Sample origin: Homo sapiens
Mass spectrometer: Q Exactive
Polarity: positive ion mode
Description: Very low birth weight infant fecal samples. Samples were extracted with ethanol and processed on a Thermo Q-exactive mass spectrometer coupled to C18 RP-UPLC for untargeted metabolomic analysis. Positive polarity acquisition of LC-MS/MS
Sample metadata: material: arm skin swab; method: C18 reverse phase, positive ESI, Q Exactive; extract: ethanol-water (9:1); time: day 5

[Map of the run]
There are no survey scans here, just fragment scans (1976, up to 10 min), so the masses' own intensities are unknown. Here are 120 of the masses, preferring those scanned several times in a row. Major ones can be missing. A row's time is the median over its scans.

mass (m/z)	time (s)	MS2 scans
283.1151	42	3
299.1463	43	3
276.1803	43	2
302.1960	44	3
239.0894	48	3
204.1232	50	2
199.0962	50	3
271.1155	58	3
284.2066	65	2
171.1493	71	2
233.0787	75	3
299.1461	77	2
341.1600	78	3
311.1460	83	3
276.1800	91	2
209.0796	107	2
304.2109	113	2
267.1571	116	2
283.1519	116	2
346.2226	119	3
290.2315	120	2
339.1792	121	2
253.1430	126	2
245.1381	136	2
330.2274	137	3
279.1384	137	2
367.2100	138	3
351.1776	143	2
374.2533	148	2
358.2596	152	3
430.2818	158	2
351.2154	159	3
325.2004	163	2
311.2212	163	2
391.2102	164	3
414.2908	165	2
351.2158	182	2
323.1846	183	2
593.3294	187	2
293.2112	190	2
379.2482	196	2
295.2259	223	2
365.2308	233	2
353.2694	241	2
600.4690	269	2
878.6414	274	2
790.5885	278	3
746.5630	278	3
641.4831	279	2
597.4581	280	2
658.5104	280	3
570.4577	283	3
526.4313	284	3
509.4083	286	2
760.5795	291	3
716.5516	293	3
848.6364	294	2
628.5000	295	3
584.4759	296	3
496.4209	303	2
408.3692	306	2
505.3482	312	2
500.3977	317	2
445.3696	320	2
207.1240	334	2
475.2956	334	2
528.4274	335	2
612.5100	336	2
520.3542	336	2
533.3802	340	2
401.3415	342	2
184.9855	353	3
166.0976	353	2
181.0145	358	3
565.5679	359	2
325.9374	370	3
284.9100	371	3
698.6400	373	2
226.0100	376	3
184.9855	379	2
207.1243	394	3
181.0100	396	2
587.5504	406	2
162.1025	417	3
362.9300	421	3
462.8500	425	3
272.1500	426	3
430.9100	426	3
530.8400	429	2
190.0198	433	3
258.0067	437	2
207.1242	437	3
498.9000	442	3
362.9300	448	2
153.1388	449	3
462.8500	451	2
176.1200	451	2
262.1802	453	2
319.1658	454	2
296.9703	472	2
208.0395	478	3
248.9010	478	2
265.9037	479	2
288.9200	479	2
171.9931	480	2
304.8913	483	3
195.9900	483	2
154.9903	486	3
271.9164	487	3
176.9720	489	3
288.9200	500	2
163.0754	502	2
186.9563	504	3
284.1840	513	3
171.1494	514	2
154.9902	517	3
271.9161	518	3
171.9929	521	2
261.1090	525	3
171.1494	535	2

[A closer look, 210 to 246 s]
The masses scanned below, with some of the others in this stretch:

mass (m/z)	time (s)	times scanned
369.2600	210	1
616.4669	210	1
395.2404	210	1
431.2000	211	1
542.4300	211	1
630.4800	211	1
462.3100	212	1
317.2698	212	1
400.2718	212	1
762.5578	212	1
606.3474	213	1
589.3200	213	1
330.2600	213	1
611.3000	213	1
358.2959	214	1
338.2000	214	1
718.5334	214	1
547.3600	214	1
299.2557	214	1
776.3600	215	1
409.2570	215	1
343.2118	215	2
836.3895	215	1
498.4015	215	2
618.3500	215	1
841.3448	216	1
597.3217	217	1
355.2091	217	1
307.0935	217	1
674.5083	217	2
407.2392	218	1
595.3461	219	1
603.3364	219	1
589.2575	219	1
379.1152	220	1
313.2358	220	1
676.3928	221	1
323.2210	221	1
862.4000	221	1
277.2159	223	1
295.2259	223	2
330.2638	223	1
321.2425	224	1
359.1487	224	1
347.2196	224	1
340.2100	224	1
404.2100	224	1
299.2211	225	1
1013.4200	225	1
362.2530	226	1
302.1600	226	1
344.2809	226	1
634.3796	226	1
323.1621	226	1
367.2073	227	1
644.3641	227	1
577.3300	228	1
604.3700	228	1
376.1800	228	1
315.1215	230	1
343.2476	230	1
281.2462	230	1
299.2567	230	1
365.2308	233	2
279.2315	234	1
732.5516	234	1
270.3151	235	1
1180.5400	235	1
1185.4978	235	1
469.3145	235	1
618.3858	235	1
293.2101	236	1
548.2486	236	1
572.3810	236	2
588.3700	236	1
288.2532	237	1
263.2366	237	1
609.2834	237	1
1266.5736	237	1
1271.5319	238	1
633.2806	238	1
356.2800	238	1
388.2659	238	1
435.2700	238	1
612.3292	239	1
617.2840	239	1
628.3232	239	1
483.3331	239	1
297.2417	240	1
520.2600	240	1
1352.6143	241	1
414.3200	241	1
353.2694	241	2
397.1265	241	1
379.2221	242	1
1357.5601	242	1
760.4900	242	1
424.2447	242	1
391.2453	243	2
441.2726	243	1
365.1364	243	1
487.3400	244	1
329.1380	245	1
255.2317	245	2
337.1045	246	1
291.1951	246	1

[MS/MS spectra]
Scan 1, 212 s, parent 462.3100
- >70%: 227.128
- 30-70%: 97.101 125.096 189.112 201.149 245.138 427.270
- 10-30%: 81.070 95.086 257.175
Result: Likely formula C23H40O8 ([M+NH4]+, ion C23H44NO8+).
Peak assignments:
- 81.070 C6H9+
- 95.086 C7H11+
- 97.101 C7H13+
- 125.096 C8H13O+
- 189.112 C9H17O4+
- 201.149 C11H21O3+
- 227.128 C12H19O4+
- 245.138 C12H21O5+
- 257.175 C14H25O4+
- 427.270 C23H39O7+ loss of H2O + NH3

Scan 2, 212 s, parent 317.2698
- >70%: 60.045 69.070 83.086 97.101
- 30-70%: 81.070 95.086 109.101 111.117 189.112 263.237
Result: [M+H]+ of C18H36O4; probably 9,10-Dihydroxystearic acid, CCCCCCCCC(O)C(O)CCCCCCCC(=O)O or a near isomer.
Peak assignments:
- 69.070 C5H9+
- 81.070 C6H9+
- 83.086 C6H11+
- 95.086 C7H11+
- 97.101 C7H13+
- 109.101 C8H13+
- 111.117 C8H15+
- 189.112 C9H17O4+
- 263.237 C18H31O+ loss of 3 H2O

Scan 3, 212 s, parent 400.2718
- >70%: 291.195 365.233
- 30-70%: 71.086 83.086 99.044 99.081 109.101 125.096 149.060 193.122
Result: Likely formula C21H34O6 ([M+NH4]+, ion C21H38NO6+).
Peak assignments:
- 71.086 C5H11+
- 83.086 C6H11+
- 99.044 C5H7O2+
- 99.081 C6H11O+
- 109.101 C8H13+
- 125.096 C8H13O+
- 149.060 C9H9O2+
- 193.122 C12H17O2+
- 291.195 C18H27O3+
- 365.233 C21H33O5+ loss of H2O + NH3

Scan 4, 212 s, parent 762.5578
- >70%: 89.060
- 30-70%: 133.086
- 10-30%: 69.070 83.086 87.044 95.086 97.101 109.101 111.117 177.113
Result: Tentative composition C37H80NO14+.
Peak assignments:
- 69.070 C5H9+
- 83.086 C6H11+
- 87.044 C4H7O2+
- 89.060 C4H9O2+
- 95.086 C7H11+
- 97.101 C7H13+
- 109.101 C8H13+
- 111.117 C8H15+
- 133.086 C6H13O3+
- 177.113 C8H17O4+

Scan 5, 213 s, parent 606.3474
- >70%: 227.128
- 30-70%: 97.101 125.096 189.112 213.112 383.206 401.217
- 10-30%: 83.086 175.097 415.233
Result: Tentative composition C29H52NO12+.
Peak assignments:
- 83.086 C6H11+
- 97.101 C7H13+
- 125.096 C8H13O+
- 175.097 C8H15O4+
- 189.112 C9H17O4+
- 213.112 C11H17O4+
- 227.128 C12H19O4+
- 383.206 C20H31O7+
- 401.217 C20H33O8+
- 415.233 C21H35O8+

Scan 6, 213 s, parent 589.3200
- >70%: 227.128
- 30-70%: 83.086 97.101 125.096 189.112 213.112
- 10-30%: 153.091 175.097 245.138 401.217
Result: Tentative composition C29H49O12+.
Peak assignments:
- 83.086 C6H11+
- 97.101 C7H13+
- 125.096 C8H13O+
- 153.091 C9H13O2+
- 175.097 C8H15O4+
- 189.112 C9H17O4+
- 213.112 C11H17O4+
- 227.128 C12H19O4+
- 245.138 C12H21O5+
- 401.217 C20H33O8+

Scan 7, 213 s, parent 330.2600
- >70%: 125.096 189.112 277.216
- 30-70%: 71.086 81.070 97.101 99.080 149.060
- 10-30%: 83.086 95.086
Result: Fragments with one fitting formula: 97.101 C7H13+, 95.086 C7H11+, 83.086 C6H11+, 81.070 C6H9+, 71.086 C5H11+.

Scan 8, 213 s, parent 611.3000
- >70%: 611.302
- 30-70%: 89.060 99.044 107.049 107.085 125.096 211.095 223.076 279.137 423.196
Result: Tentative composition C29H48NaO12+.
Peak assignments:
- 89.060 C4H9O2+
- 99.044 C5H7O2+
- 107.049 C7H7O+
- 107.085 C8H11+
- 125.096 C8H13O+
- 211.095 C9H16NaO4+
- 223.076 C15H11O2+
- 423.196 C20H32NaO8+
- 611.302 C29H48NaO12+ precursor

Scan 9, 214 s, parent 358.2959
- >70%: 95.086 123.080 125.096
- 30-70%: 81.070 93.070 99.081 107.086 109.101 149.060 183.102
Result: Tentative composition C20H40NO4+.
Peak assignments:
- 81.070 C6H9+
- 93.070 C7H9+
- 95.086 C7H11+
- 99.081 C6H11O+
- 107.086 C8H11+
- 109.101 C8H13+
- 123.080 C8H11O+
- 125.096 C8H13O+
- 149.060 C9H9O2+
- 183.102 C10H15O3+

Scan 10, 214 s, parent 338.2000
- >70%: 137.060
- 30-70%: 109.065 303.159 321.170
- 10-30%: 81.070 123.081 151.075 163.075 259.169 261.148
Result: Fragments with one fitting formula: 81.070 C6H9+.

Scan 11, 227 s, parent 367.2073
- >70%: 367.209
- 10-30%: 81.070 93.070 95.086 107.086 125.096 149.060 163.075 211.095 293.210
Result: Tentative composition C18H32NaO6+. This scan alone may not settle the call.
Peak assignments:
- 81.070 C6H9+
- 93.070 C7H9+
- 95.086 C7H11+
- 107.086 C8H11+
- 125.096 C8H13O+
- 149.060 C9H9O2+
- 163.075 C10H11O2+
- 211.095 C9H16NaO4+
- 367.209 C18H32NaO6+ precursor

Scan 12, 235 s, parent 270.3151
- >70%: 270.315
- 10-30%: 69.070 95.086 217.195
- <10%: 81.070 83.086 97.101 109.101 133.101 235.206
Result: The ion is C18H40N+. This scan alone may not settle the call.

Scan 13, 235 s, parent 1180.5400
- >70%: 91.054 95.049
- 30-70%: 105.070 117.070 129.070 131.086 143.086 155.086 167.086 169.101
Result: Fragments with one fitting formula: 169.101 C13H13+, 155.086 C12H11+, 143.086 C11H11+, 131.086 C10H11+, 129.070 C10H9+, 117.070 C9H9+, 105.070 C8H9+, 91.054 C7H7+. Possible markers: 91.054 (benzyl or tropylium).

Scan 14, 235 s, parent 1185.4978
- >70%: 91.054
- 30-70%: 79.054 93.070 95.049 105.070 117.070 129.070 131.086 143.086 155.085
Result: Fragments with one fitting formula: 155.085 C12H11+, 143.086 C11H11+, 131.086 C10H11+, 129.070 C10H9+, 117.070 C9H9+, 105.070 C8H9+, 93.070 C7H9+, 91.054 C7H7+, 79.054 C6H7+. Possible markers: 91.054 (benzyl or tropylium).

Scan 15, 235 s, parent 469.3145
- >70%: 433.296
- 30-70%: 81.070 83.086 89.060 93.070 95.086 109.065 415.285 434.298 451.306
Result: Losses from the precursor: H2O to 451.306, 2 H2O to 433.296, 3 H2O to 415.285. Candidate ion formulas, none certain: C26H45O7+, score 0.86; C24H46NaO7+, score 0.10. Under C26H45O7+: assigned ions: 451.306 C26H43O6+, 433.296 C26H41O5+, 415.285 C26H39O4+, 109.065 C7H9O+, 95.086 C7H11+, 93.070 C7H9+, 83.086 C6H11+, 81.070 C6H9+. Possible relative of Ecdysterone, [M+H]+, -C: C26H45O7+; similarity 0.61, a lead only.

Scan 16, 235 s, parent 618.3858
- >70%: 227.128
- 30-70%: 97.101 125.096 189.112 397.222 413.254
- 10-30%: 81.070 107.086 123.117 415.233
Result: Tentative composition C31H56NO11+.
Peak assignments:
- 81.070 C6H9+
- 97.101 C7H13+
- 107.086 C8H11+
- 123.117 C9H15+
- 125.096 C8H13O+
- 189.112 C9H17O4+
- 227.128 C12H19O4+
- 397.222 C21H33O7+
- 413.254 C22H37O7+
- 415.233 C21H35O8+

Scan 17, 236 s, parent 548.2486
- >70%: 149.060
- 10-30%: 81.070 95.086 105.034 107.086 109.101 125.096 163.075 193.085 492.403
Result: Tentative composition C28H38NO10+.
Peak assignments:
- 81.070 C6H9+
- 95.086 C7H11+
- 105.034 C7H5O+
- 107.086 C8H11+
- 109.101 C8H13+
- 125.096 C8H13O+
- 149.060 C9H9O2+
- 163.075 C10H11O2+
- 193.085 C11H13O3+

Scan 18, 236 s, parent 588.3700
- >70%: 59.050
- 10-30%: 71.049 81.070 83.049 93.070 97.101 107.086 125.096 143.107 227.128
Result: Likely formula C30H50O10 ([M+NH4]+, ion C30H54NO10+).
Peak assignments:
- 59.050 C3H7O+
- 71.049 C4H7O+
- 81.070 C6H9+
- 83.049 C5H7O+
- 93.070 C7H9+
- 97.101 C7H13+
- 107.086 C8H11+
- 125.096 C8H13O+
- 143.107 C8H15O2+
- 227.128 C12H19O4+

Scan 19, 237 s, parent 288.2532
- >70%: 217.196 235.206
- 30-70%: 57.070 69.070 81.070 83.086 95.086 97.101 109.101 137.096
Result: Likely formula C16H30O3 ([M+NH4]+, ion C16H34NO3+).
Peak assignments:
- 57.070 C4H9+
- 69.070 C5H9+
- 81.070 C6H9+
- 83.086 C6H11+
- 95.086 C7H11+
- 97.101 C7H13+
- 109.101 C8H13+
- 137.096 C9H13O+
- 217.196 C16H25+
- 235.206 C16H27O+ loss of 2 H2O + NH3

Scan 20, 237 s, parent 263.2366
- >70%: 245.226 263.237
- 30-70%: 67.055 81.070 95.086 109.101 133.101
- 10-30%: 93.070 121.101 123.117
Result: The ion is C18H31O+.
Peak assignments:
- 67.055 C5H7+
- 81.070 C6H9+
- 93.070 C7H9+
- 95.086 C7H11+
- 109.101 C8H13+
- 121.101 C9H13+
- 123.117 C9H15+
- 133.101 C10H13+
- 245.226 C18H29+ loss of H2O
- 263.237 C18H31O+ precursor

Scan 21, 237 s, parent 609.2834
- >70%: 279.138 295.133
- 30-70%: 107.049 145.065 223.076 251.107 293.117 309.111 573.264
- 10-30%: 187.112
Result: Likely formula C38H40O7 ([M+H]+, ion C38H41O7+).
Peak assignments:
- 107.049 C7H7O+
- 145.065 C10H9O+
- 187.112 C13H15O+
- 223.076 C15H11O2+
- 251.107 C17H15O2+
- 279.138 C19H19O2+
- 293.117 C19H17O3+
- 295.133 C19H19O3+
- 309.111 C19H17O4+
- 573.264 C38H37O5+ loss of 2 H2O

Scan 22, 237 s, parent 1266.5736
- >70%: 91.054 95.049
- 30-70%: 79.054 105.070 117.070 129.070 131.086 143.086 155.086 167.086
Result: Fragments with one fitting formula: 155.086 C12H11+, 143.086 C11H11+, 131.086 C10H11+, 129.070 C10H9+, 117.070 C9H9+, 105.070 C8H9+, 91.054 C7H7+, 79.054 C6H7+. Possible markers: 91.054 (benzyl or tropylium).

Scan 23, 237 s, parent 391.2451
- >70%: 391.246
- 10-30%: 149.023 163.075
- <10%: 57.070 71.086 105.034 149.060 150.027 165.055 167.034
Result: Likely formula C21H36O5 ([M+Na]+, ion C21H36NaO5+). This scan alone may not settle the call.
Peak assignments:
- 57.070 C4H9+
- 71.086 C5H11+
- 105.034 C7H5O+
- 149.023 C8H5O3+
- 149.060 C9H9O2+
- 163.075 C10H11O2+
- 165.055 C9H9O3+
- 167.034 C8H7O4+
- 391.246 C21H36NaO5+ precursor

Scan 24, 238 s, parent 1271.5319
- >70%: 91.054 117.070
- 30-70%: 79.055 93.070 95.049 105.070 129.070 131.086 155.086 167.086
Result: Fragments with one fitting formula: 155.086 C12H11+, 131.086 C10H11+, 129.070 C10H9+, 117.070 C9H9+, 105.070 C8H9+, 93.070 C7H9+, 91.054 C7H7+, 79.055 C6H7+. Possible markers: 91.054 (benzyl or tropylium).

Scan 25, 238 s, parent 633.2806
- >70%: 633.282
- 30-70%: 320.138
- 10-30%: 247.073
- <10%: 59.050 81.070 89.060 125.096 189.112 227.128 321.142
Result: Likely formula C38H42O7 ([M+Na]+, ion C38H42NaO7+). Another ion of the same compound would help confirm this.
Peak assignments:
- 59.050 C3H7O+
- 81.070 C6H9+
- 125.096 C8H13O+
- 189.112 C9H17O4+
- 227.128 C12H19O4+
- 247.073 C15H12NaO2+
- 320.138 C19H21NaO3+•
- 633.282 C38H42NaO7+ precursor

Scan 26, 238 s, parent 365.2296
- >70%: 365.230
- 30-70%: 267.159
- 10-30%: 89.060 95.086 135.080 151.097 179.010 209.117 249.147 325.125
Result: Tentative composition C21H33O5+. This scan alone may not settle the call.
Peak assignments:
- 95.086 C7H11+
- 135.080 C9H11O+
- 151.097 C6H15O4+
- 209.117 C12H17O3+
- 267.159 C15H23O4+ loss of C6H10O
- 365.230 C21H33O5+ precursor

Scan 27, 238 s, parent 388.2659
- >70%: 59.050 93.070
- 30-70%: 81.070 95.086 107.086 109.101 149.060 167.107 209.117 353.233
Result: Likely formula C20H34O6 ([M+NH4]+, ion C20H38NO6+).
Peak assignments:
- 59.050 C3H7O+
- 81.070 C6H9+
- 93.070 C7H9+
- 95.086 C7H11+
- 107.086 C8H11+
- 109.101 C8H13+
- 149.060 C9H9O2+
- 167.107 C10H15O2+
- 209.117 C12H17O3+
- 353.233 C20H33O5+ loss of H2O + NH3
Candidates for C20H34O6 [M+NH4]+, with the chance of each:
- C=C1CC(C)C(O)C(C)C(O)C(C)C(=O)OC(C)C(C)C(O)C(C)C1=O (0.11)
- CCC1OC(=O)C(C)C(=O)C(C)C(O)C(C)CCC(=O)C(C)C(O)C1C (0.07)
- something else (0.82)

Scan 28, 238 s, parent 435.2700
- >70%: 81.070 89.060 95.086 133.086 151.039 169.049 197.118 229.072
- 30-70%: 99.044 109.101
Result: Fragments with one fitting formula: 109.101 C8H13+, 95.086 C7H11+, 89.060 C4H9O2+, 81.070 C6H9+. Possible markers: 89.060 (polyethylene glycol unit).

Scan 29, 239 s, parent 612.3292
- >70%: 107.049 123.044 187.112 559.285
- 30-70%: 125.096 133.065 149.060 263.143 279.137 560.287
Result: Likely formula C38H42O6 ([M+NH4]+, ion C38H46NO6+).
Peak assignments:
- 107.049 C7H7O+
- 123.044 C7H7O2+
- 125.096 C8H13O+
- 133.065 C9H9O+
- 149.060 C9H9O2+
- 187.112 C13H15O+
- 263.143 C19H19O+
- 279.137 C19H19O2+
- 559.285 C38H39O4+ loss of 2 H2O + NH3

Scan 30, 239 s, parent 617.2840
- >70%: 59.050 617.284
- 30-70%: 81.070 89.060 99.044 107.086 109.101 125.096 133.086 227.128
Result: Appears at about the same time as scan 29, and together they fit one molecule, C38H42O6, as [M+NH4]+ there and [M+Na]+ here. That would make the ion C38H42NaO6+.
Peak assignments:
- 59.050 C3H7O+
- 81.070 C6H9+
- 99.044 C5H7O2+
- 107.086 C8H11+
- 109.101 C8H13+
- 125.096 C8H13O+
- 227.128 C12H19O4+
- 617.284 C38H42NaO6+ precursor

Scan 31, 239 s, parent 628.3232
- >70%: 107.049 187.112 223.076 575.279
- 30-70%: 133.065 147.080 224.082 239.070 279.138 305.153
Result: Comes out with scan 25, and the two masses fit one molecule, C38H42O7, as [M+Na]+ there and [M+NH4]+ here. That would make the ion C38H46NO7+.
Peak assignments:
- 107.049 C7H7O+
- 133.065 C9H9O+
- 147.080 C10H11O+
- 187.112 C13H15O+
- 223.076 C15H11O2+
- 239.070 C15H11O3+
- 279.138 C19H19O2+
- 305.153 C21H21O2+
- 575.279 C38H39O5+ loss of 2 H2O + NH3
Candidates for C38H42O7 [M+NH4]+, with the chance of each:
- Oc1ccc(C=CC(C(O)CCCc2ccc(O)cc2)C2C(O)CC(CCc3ccc(O)cc3)OC2c2ccc(O)cc2)cc1 (0.11)
- something else (0.89)

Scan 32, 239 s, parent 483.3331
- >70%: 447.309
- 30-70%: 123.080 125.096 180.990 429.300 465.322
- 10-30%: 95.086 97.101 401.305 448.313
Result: Tentative composition C27H47O7+. This scan alone may not settle the call.
Peak assignments:
- 95.086 C7H11+
- 97.101 C7H13+
- 123.080 C8H11O+
- 125.096 C8H13O+
- 401.305 C26H41O3+
- 429.300 C27H41O4+ loss of 3 H2O
- 447.309 C27H43O5+ loss of 2 H2O
- 465.322 C27H45O6+ loss of H2O

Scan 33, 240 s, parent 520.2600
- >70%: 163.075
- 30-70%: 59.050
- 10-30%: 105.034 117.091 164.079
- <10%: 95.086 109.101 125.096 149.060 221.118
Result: Fragments with one fitting formula: 95.086 C7H11+, 59.050 C3H7O+.

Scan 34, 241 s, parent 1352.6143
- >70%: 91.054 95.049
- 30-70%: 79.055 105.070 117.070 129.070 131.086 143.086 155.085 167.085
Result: Fragments with one fitting formula: 155.085 C12H11+, 143.086 C11H11+, 131.086 C10H11+, 129.070 C10H9+, 117.070 C9H9+, 105.070 C8H9+, 91.054 C7H7+, 79.055 C6H7+. Possible markers: 91.054 (benzyl or tropylium).

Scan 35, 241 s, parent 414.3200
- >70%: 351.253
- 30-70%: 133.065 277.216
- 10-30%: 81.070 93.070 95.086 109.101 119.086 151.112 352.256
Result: Tentative composition C23H44NO5+. This scan alone may not settle the call.
Peak assignments:
- 81.070 C6H9+
- 93.070 C7H9+
- 95.086 C7H11+
- 109.101 C8H13+
- 119.086 C9H11+
- 133.065 C9H9O+
- 151.112 C10H15O+
- 351.253 C21H35O4+

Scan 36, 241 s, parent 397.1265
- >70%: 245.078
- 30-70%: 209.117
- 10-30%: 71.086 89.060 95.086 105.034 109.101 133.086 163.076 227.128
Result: Tentative composition C20H22NaO7+.
Peak assignments:
- 71.086 C5H11+
- 89.060 C4H9O2+
- 95.086 C7H11+
- 105.034 C7H5O+
- 109.101 C8H13+
- 133.086 C6H13O3+
- 163.076 C10H11O2+
- 209.117 C12H17O3+
- 227.128 C12H19O4+
- 245.078 C12H14NaO4+

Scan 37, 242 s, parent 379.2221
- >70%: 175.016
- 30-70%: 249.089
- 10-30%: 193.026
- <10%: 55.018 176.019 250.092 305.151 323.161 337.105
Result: Unknown.

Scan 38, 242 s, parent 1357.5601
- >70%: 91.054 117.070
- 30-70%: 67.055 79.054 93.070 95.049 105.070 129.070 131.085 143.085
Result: Fragments with one fitting formula: 143.085 C11H11+, 131.085 C10H11+, 129.070 C10H9+, 117.070 C9H9+, 105.070 C8H9+, 93.070 C7H9+, 91.054 C7H7+, 79.054 C6H7+, 67.055 C5H7+. Possible markers: 91.054 (benzyl or tropylium).

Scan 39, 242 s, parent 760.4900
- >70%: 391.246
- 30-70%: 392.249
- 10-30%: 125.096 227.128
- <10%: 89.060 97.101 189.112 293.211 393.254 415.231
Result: Tentative composition C39H70NO13+. This scan alone may not settle the call.
Peak assignments:
- 89.060 C4H9O2+
- 97.101 C7H13+
- 125.096 C8H13O+
- 189.112 C9H17O4+
- 227.128 C12H19O4+
- 293.211 C18H29O3+
- 391.246 C23H35O5+
- 415.231 C21H35O8+

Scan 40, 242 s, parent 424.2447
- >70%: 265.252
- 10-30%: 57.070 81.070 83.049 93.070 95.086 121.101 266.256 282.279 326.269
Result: Losses from the precursor: H3PO4 to 326.269. Fragments with one fitting formula: 121.101 C9H13+, 95.086 C7H11+, 93.070 C7H9+, 81.070 C6H9+, 57.070 C4H9+. Candidate ion formulas, none certain: C19H39NO7P+, score 0.45.

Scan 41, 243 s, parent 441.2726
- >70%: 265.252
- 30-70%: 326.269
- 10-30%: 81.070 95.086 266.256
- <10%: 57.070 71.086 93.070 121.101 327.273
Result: Fragments with one fitting formula: 121.101 C9H13+, 95.086 C7H11+, 93.070 C7H9+, 81.070 C6H9+, 71.086 C5H11+, 57.070 C4H9+. Candidate ion formulas, none certain: C21H37N4O6+, score 0.16.

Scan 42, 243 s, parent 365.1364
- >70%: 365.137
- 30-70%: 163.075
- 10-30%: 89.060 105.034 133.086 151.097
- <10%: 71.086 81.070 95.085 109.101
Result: [M+Na]+ of C20H22O5; probably Di(propylene glycol) dibenzoate, CC(COCC(C)OC(=O)c1ccccc1)OC(=O)c1ccccc1 or a near isomer. Another ion of the same compound would help confirm this.
Peak assignments:
- 71.086 C5H11+
- 81.070 C6H9+
- 95.085 C7H11+
- 105.034 C7H5O+
- 109.101 C8H13+
- 151.097 C6H15O4+
- 163.075 C10H11O2+
- 365.137 C20H22NaO5+ precursor

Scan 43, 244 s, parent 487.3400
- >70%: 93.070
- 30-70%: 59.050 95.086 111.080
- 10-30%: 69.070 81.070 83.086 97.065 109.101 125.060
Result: The ion is C30H47O5+.
Peak assignments:
- 59.050 C3H7O+
- 69.070 C5H9+
- 81.070 C6H9+
- 83.086 C6H11+
- 93.070 C7H9+
- 95.086 C7H11+
- 97.065 C6H9O+
- 109.101 C8H13+
- 111.080 C7H11O+
- 125.060 C7H9O2+

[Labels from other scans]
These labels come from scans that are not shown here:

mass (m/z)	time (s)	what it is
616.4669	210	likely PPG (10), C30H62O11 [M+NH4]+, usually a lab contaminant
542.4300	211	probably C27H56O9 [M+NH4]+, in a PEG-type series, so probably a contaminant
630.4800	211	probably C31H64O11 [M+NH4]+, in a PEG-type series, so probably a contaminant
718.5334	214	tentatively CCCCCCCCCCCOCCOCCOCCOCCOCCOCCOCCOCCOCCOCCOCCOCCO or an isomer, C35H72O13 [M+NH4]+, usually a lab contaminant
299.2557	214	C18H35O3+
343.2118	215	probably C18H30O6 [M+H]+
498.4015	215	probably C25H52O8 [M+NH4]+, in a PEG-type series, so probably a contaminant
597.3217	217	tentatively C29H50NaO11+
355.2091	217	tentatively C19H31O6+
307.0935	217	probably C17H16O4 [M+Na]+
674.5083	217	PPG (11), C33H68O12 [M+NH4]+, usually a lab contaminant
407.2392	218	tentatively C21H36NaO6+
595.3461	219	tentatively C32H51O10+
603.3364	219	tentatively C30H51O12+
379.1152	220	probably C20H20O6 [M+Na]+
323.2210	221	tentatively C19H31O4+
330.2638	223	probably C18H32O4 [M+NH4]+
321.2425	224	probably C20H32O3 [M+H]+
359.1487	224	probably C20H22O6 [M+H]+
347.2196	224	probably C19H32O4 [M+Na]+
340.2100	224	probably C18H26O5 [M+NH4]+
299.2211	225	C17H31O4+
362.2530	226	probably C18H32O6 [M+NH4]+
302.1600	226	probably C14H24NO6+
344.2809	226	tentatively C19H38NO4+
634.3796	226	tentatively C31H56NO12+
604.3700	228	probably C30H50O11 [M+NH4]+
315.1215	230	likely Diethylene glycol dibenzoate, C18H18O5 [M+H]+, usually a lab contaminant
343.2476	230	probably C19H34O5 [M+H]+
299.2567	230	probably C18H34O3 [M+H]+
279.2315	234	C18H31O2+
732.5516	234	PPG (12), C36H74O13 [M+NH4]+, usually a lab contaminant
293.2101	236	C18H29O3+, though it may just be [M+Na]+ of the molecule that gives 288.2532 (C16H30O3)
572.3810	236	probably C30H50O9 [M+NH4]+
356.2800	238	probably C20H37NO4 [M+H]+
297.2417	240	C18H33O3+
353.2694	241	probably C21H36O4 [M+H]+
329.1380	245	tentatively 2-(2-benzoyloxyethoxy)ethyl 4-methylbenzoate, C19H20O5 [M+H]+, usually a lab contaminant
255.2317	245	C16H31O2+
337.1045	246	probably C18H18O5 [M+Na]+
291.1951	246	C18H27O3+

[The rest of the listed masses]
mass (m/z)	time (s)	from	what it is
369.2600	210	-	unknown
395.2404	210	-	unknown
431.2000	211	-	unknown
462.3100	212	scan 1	probably C23H40O8 [M+NH4]+
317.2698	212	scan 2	likely 9,10-Dihydroxystearic acid or an isomer, C18H36O4 [M+H]+
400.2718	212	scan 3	probably C21H34O6 [M+NH4]+
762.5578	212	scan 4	tentatively C37H80NO14+, in a PEG-type series, so probably a contaminant
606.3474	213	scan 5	tentatively C29H52NO12+
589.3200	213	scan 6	tentatively C29H49O12+
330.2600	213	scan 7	unknown
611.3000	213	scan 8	tentatively C29H48NaO12+
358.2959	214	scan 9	tentatively C20H40NO4+
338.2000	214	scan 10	unknown
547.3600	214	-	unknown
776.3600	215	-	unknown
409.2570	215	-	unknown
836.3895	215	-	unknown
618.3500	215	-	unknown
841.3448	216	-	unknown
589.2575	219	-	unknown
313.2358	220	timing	probably [M+H]+ of the molecule that gives 330.2638 (C18H32O4)
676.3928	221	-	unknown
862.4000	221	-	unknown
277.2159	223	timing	probably [M+H-2H2O]+ of the molecule that gives 330.2638 (C18H32O4)
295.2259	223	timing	probably [M+H-H2O]+ of the molecule that gives 330.2638 (C18H32O4)
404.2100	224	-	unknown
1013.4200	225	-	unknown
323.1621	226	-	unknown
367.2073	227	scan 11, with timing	probably [M+Na]+ of the molecule that gives 362.2530 (C18H32O6)
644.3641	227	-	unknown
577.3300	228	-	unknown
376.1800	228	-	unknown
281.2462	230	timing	probably [M+H-H2O]+ of the molecule that gives 299.2567 (C18H34O3)
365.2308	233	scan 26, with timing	tentatively C21H33O5+, though it may just be [M+Na]+ of the molecule that gives 343.2476 (C19H34O5)
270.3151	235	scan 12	probably C18H40N+
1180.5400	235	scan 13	unknown
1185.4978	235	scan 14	unknown
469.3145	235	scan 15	unknown
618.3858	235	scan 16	tentatively C31H56NO11+
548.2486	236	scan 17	tentatively C28H38NO10+
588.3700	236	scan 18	probably C30H50O10 [M+NH4]+
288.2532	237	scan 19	probably C16H30O3 [M+NH4]+
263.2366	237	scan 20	C18H31O+
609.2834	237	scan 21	probably C38H40O7 [M+H]+
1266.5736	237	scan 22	unknown
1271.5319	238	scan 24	unknown
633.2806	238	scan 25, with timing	probably [M+Na]+ of the molecule that gives 628.3232 (C38H42O7)
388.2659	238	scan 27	probably C20H34O6 [M+NH4]+
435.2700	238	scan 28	unknown
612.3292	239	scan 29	probably C38H42O6 [M+NH4]+
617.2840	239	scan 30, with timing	probably [M+Na]+ of the molecule that gives 612.3292 (C38H42O6)
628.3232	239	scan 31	probably C38H42O7 [M+NH4]+
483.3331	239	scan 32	tentatively C27H47O7+
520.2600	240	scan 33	unknown
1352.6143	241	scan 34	unknown
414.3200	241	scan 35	tentatively C23H44NO5+
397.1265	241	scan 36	tentatively C20H22NaO7+
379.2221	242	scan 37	unknown
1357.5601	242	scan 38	unknown
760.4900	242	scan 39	tentatively C39H70NO13+
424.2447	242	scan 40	unknown
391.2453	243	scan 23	probably C21H36O5 [M+Na]+
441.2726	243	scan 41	unknown
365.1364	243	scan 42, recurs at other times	likely Di(propylene glycol) dibenzoate or an isomer, C20H22O5 [M+Na]+, usually a lab contaminant (perhaps background, or a peak's tail)
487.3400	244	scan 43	C30H47O5+

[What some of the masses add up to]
- At 223 s, 4 masses probably come from one molecule, C18H32O4: 330.2638 [M+NH4]+, 313.2358 [M+H]+, 295.2259 [M+H-H2O]+ and 277.2159 [M+H-2H2O]+.
- At 226 s, 2 masses probably come from one molecule, C18H32O6: 362.2530 [M+NH4]+ and 367.2073 [M+Na]+.
- At 230 s, 2 masses probably come from one molecule, C18H34O3: 299.2567 [M+H]+ and 281.2462 [M+H-H2O]+.
- At 239 s, 2 masses probably come from one molecule, C38H42O6: 612.3292 [M+NH4]+ and 617.2840 [M+Na]+.
- At 239 s, 2 masses probably come from one molecule, C38H42O7: 628.3232 [M+NH4]+ and 633.2806 [M+Na]+.